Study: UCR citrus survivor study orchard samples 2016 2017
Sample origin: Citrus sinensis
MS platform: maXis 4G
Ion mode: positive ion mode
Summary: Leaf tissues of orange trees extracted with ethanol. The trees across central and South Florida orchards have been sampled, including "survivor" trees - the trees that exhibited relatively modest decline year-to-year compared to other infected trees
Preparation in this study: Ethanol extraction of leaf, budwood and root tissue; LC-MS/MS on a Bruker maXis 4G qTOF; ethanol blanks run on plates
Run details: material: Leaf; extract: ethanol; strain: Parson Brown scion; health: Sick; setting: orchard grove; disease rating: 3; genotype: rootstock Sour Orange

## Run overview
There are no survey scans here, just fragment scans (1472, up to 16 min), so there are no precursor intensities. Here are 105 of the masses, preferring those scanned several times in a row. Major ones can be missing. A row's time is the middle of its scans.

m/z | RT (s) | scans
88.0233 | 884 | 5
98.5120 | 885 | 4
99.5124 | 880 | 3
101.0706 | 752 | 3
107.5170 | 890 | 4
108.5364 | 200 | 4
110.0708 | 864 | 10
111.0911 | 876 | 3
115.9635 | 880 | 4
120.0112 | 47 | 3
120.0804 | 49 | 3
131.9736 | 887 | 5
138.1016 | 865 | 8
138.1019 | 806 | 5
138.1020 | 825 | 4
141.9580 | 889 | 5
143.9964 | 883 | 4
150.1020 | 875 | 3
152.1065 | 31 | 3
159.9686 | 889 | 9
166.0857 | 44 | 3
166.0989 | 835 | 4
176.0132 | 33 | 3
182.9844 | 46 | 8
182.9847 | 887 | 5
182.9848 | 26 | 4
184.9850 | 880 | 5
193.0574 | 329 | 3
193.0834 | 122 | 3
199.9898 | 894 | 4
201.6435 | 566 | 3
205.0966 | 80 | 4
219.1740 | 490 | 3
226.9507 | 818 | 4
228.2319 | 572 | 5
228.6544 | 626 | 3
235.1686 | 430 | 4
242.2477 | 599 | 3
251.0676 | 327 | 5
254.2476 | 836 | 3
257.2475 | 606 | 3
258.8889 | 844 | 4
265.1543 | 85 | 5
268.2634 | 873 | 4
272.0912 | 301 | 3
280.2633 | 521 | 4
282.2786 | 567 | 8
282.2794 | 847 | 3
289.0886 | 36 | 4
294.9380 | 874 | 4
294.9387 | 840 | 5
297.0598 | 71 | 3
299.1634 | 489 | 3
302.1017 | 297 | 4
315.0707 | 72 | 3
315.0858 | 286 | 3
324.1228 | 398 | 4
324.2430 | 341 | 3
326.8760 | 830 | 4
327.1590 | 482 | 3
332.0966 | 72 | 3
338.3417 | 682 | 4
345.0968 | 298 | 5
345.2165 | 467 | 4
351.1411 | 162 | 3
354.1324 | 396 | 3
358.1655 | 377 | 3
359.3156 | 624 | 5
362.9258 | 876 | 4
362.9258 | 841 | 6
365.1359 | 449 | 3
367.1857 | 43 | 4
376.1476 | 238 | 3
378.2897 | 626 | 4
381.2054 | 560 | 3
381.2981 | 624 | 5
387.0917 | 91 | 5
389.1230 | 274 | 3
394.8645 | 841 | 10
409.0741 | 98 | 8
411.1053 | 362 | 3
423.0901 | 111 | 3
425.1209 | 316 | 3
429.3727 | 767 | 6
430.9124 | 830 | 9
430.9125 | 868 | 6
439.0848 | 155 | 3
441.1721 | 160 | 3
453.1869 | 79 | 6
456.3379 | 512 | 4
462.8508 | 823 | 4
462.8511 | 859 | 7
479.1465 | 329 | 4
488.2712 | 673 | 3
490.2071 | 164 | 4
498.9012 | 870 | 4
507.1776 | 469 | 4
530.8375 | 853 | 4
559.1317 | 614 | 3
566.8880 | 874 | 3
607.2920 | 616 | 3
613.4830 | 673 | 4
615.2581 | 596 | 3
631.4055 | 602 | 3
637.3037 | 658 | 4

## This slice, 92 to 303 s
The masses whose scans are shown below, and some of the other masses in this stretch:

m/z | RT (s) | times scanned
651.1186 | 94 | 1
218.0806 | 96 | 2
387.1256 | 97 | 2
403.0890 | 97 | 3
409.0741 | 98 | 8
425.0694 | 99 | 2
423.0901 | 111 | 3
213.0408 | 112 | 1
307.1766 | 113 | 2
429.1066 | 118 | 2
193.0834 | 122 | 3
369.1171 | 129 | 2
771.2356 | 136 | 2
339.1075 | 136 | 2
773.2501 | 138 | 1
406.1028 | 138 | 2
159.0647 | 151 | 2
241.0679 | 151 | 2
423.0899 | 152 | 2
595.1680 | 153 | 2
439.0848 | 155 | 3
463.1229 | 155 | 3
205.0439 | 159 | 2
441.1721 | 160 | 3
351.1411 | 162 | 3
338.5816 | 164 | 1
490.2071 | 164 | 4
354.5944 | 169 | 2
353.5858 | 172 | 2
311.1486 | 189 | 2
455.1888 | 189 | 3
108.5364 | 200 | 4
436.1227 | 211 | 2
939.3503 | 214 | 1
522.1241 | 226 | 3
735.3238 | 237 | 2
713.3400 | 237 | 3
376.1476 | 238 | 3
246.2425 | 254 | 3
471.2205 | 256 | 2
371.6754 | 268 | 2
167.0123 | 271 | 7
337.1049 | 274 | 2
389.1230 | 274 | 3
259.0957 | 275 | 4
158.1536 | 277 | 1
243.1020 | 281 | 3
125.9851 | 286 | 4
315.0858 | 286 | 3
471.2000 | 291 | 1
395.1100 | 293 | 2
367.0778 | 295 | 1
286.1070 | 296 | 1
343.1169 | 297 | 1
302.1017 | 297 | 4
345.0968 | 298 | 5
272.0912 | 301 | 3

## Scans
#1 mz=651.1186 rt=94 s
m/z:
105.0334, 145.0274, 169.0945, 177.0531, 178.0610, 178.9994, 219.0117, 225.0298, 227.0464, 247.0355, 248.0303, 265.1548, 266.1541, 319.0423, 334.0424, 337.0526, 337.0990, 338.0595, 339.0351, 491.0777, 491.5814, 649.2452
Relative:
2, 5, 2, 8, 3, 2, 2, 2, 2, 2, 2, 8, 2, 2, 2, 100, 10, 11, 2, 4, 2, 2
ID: Ion formula probably C26H28NaO18+. A better scan would help confirm this. Estimated probability 0.63.
Assigned peaks:
145.0274 C9H5O2+
265.1548 C17H22NaO+

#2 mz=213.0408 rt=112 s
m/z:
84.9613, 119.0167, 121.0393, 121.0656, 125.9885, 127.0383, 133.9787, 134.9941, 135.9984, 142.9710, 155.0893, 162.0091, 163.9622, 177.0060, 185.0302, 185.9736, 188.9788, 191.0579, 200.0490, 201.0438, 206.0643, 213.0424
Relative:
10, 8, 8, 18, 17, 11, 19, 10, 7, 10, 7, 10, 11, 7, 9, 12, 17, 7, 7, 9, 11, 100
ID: Precursor loses C6H6 to 134.9941.

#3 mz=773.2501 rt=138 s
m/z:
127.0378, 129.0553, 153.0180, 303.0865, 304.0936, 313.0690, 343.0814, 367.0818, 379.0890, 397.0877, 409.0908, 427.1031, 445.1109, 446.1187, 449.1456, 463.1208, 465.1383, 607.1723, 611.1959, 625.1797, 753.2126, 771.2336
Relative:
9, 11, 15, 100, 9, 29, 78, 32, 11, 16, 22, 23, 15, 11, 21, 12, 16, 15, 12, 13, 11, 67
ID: Likely alpha-Glucosyl Hesperidin, COc1ccc(C2CC(=O)c3c(O)cc(OC4OC(COC5OC(C)C(O)C(O)C5O)C(OC5OC(CO)C(O)C(O)C5O)C(O)C4O)cc3O2)cc1O or a close isomer (C34H44O20, [M+H]+). Estimated probability 0.79.
Assigned peaks:
127.0378 C6H7O3+
129.0553 C6H9O3+
153.0180 C7H5O4+
303.0865 C16H15O6+
313.0690 C17H13O6+
343.0814 C18H15O7+
367.0818 C20H15O7+
379.0890 C14H19O12+
409.0908 C22H17O8+
427.1031 C22H19O9+
445.1109 C22H21O10+
449.1456 C22H25O10+
463.1208 C22H23O11+
465.1383 C22H25O11+
607.1723 C21H35O20+
611.1959 C28H35O15+
625.1797 C28H33O16+

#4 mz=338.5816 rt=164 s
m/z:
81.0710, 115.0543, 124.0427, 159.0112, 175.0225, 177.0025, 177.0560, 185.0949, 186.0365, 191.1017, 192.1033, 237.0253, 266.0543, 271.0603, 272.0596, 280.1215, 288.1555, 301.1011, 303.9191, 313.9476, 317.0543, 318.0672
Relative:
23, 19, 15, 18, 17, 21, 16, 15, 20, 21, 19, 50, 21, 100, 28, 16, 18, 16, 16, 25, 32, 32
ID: Small ions: 115.0543 C9H7+, 81.0710 C6H9+.

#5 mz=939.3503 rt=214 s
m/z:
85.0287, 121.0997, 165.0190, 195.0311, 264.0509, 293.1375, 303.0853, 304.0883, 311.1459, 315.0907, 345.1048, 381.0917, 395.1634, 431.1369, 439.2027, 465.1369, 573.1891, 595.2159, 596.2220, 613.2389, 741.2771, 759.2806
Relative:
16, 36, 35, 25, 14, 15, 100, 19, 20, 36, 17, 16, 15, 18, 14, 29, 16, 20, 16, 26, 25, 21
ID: Precursor loses C6H12O6 to 759.2806. Small ions: 85.0287 C4H5O2+.

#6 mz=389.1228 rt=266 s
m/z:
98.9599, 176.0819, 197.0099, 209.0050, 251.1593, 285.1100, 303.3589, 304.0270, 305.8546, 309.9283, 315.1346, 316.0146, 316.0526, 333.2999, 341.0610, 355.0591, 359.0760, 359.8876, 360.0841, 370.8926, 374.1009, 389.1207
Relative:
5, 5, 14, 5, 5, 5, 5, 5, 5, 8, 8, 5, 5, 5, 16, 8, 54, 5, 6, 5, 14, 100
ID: Ion formula probably C20H21O8+. Estimated probability 0.60. Likely class: Flavonoids.
Assigned peaks:
285.1100 C17H17O4+
359.0760 C18H15O8+ (C2H6 lost)
389.1207 C20H21O8+ precursor

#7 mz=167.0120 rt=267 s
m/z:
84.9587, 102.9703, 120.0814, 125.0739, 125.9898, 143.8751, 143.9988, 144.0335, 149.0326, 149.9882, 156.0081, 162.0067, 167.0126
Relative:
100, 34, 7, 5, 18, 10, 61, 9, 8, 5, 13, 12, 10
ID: Likely inorganic or metal-containing ion. Estimated probability 0.80.

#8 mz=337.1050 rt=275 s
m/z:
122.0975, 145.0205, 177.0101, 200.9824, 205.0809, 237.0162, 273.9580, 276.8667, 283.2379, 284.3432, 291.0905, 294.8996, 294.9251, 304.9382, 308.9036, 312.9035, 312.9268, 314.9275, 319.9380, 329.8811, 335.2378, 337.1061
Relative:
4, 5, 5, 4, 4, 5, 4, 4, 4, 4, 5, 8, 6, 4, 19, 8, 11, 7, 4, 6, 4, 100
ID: Composition C18H18NaO5+; not identified further. Another ion of the same compound would help confirm this.

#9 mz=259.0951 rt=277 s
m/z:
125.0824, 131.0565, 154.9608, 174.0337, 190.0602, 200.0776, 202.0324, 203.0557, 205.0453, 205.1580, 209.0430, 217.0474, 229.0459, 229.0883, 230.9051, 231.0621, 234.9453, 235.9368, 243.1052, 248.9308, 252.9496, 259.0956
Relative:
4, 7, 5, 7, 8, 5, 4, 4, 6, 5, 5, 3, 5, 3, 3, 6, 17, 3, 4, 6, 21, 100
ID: Composition C15H15O4+; not identified further. A better scan would help confirm this.

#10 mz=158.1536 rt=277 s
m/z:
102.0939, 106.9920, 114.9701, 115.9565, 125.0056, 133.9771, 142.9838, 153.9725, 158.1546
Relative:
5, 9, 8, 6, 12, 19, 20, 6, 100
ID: Ion formula probably C9H20NO+. A better scan would help confirm this.

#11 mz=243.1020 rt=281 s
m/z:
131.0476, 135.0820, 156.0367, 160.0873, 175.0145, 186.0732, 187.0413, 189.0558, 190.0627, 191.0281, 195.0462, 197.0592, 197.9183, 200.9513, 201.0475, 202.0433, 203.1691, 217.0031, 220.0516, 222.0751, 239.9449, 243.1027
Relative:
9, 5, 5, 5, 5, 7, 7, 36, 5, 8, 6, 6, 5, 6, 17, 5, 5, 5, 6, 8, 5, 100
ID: Ion formula probably C15H15O3+.

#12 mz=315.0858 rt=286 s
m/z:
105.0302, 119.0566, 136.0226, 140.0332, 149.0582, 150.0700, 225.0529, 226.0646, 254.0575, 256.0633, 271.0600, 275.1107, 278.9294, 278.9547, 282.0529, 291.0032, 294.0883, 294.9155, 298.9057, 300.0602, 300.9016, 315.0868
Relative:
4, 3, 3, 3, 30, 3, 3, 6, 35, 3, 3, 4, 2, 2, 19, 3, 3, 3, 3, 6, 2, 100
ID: Likely formula C17H14O6 ([M+H]+, ion C17H15O6+). Estimated probability 0.83.
Assigned peaks:
149.0582 C9H9O2+
225.0529 C14H9O3+ (C3H6O3 lost)
271.0600 C15H11O5+ (C2H4O lost)
315.0868 C17H15O6+ precursor

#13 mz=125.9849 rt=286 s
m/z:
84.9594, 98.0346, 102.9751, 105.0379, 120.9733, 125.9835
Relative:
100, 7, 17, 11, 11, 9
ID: Likely calcium adduct ion: CaC3H4NO2+. A better scan would help confirm this. Estimated probability 0.79.

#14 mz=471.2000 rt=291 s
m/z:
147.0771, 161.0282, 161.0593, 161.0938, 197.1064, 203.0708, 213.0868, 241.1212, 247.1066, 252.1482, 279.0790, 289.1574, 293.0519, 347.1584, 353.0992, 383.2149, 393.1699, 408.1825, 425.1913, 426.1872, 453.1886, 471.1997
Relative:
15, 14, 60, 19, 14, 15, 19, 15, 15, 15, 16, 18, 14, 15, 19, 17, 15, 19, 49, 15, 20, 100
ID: Ion formula probably C26H31O8+. A better scan would help confirm this. Some main peaks are unassigned, so the spectrum may be mixed.

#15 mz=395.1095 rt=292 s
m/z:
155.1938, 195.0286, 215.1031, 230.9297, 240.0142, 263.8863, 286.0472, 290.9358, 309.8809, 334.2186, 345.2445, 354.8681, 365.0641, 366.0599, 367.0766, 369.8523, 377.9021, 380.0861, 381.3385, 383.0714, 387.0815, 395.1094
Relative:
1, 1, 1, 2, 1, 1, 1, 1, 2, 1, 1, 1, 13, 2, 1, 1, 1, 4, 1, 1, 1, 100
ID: Likely formula C20H20O7 ([M+Na]+, ion C20H20NaO7+). Estimated probability 0.74.
Assigned peaks:
195.0286 C9H7O5+
215.1031 C12H16NaO2+
365.0641 C18H14NaO7+ (C2H6 lost)
367.0766 C18H16NaO7+ (C2H4 lost)
395.1094 C20H20NaO7+ precursor

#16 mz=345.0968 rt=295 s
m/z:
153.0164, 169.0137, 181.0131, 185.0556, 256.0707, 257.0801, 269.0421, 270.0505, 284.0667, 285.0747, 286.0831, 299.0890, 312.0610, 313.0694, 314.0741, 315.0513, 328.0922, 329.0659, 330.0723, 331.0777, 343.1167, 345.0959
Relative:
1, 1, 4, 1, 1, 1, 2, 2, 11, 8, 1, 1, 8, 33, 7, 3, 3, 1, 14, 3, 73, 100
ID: Composition C18H17O7+; not identified further. Estimated probability 1.00. Likely class: Flavonoids.
Assigned peaks:
181.0131 C8H5O5+
285.0747 C16H13O5+ (C2H4O2 lost)
313.0694 C17H13O6+ (CH4O lost)
315.0513 C16H11O7+ (C2H6 lost)
345.0959 C18H17O7+ precursor

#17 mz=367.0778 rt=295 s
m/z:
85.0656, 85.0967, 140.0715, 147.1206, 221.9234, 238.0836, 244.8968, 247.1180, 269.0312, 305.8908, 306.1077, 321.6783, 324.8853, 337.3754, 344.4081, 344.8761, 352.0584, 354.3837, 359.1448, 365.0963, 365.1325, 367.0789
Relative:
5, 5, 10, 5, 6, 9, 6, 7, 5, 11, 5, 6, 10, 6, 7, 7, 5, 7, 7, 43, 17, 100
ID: Ion formula probably C18H16NaO7+. A better scan would help confirm this.

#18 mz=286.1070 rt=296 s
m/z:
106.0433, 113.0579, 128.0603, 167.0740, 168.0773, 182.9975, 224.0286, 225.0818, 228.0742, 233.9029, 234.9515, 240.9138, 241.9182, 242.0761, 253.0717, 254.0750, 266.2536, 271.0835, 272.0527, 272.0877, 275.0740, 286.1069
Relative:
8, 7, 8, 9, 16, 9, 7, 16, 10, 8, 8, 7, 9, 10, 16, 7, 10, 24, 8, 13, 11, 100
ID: Ion formula probably C16H16NO4+.

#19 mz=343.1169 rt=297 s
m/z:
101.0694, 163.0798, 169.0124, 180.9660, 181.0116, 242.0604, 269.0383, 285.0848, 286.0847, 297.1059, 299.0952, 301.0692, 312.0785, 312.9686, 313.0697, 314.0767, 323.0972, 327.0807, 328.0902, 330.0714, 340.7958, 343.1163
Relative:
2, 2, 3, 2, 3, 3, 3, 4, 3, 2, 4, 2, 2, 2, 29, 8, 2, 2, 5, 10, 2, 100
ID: Likely formula C19H18O6 ([M+H]+, ion C19H19O6+). Estimated probability 0.84.
Assigned peaks:
169.0124 C7H5O5+
181.0116 C8H5O5+
301.0692 C16H13O6+ (C3H6 lost)
313.0697 C17H13O6+ (C2H6 lost)
343.1163 C19H19O6+ precursor

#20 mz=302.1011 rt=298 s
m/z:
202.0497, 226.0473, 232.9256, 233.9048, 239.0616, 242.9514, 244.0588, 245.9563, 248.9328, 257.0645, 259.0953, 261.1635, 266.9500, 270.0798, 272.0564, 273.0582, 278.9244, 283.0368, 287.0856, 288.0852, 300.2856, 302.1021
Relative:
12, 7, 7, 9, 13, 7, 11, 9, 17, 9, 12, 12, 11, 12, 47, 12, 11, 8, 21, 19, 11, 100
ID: Ion formula probably C16H16NO5+.

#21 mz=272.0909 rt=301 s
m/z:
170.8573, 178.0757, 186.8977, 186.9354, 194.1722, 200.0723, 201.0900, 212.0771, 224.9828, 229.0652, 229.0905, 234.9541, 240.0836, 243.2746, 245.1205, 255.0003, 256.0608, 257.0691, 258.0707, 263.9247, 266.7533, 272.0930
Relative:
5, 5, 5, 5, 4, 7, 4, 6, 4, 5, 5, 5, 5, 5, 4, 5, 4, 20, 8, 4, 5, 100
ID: Composition C15H14NO4+; not identified further. A better scan would help confirm this.

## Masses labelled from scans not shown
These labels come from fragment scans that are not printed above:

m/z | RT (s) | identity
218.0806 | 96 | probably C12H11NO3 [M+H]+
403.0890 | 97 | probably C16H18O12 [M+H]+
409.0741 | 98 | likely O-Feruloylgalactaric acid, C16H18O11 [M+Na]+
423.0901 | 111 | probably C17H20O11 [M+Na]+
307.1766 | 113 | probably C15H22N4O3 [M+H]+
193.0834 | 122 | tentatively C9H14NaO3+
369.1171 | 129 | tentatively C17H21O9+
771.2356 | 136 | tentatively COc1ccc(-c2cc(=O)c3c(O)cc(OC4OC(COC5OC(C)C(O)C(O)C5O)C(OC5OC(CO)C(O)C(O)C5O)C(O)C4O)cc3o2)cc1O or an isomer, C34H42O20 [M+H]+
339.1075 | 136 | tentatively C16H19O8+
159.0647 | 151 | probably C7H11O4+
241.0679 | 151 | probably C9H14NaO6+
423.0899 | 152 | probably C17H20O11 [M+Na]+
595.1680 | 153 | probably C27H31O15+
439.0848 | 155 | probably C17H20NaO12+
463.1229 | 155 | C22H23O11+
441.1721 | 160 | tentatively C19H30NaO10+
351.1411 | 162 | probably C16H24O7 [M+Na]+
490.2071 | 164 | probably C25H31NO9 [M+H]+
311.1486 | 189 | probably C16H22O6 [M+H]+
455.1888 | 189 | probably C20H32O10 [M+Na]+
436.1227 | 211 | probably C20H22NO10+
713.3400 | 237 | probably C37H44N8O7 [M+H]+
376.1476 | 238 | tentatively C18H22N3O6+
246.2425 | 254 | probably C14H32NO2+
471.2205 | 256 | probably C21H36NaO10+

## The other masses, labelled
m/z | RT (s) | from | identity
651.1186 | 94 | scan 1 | tentatively C26H28NaO18+
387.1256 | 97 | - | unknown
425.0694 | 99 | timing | probably [M+Na]+ of the molecule that gives 403.0890 (C16H18O12)
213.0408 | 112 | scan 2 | unknown
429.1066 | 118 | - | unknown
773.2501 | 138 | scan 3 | likely alpha-Glucosyl Hesperidin or an isomer, C34H44O20 [M+H]+
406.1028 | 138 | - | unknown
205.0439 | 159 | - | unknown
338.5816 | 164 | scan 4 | unknown
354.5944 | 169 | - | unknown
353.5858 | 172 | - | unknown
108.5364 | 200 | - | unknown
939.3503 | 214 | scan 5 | unknown
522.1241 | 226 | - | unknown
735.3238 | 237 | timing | probably [M+Na]+ of the molecule that gives 713.3400 (C37H44N8O7)
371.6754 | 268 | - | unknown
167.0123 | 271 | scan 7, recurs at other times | probably an inorganic or metal-containing ion (perhaps background, or a peak's tail)
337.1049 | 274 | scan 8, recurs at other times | probably C18H18NaO5+ (perhaps background, or a peak's tail)
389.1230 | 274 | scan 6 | tentatively C20H21O8+
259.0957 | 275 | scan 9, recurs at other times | probably C15H15O4+ (perhaps background, or a peak's tail)
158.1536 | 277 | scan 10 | tentatively C9H20NO+
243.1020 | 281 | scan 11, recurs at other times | tentatively C15H15O3+ (perhaps background, or a peak's tail)
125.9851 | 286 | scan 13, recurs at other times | probably a calcium adduct ion (perhaps background, or a peak's tail)
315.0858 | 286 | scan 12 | probably C17H14O6 [M+H]+
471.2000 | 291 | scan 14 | tentatively C26H31O8+ (the spectrum may be mixed)
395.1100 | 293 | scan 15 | probably C20H20O7 [M+Na]+
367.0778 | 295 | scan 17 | tentatively C18H16NaO7+
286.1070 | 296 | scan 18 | tentatively C16H16NO4+
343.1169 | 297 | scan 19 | probably C19H18O6 [M+H]+
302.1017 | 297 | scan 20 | tentatively C16H16NO5+
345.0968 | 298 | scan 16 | C18H17O7+
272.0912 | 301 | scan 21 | probably C15H14NO4+

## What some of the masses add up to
- At 97 s, 2 masses probably come from one molecule, C16H18O12: 403.0890 [M+H]+ and 425.0694 [M+Na]+.
- At 237 s, 2 masses probably come from one molecule, C37H44N8O7: 713.3400 [M+H]+ and 735.3238 [M+Na]+.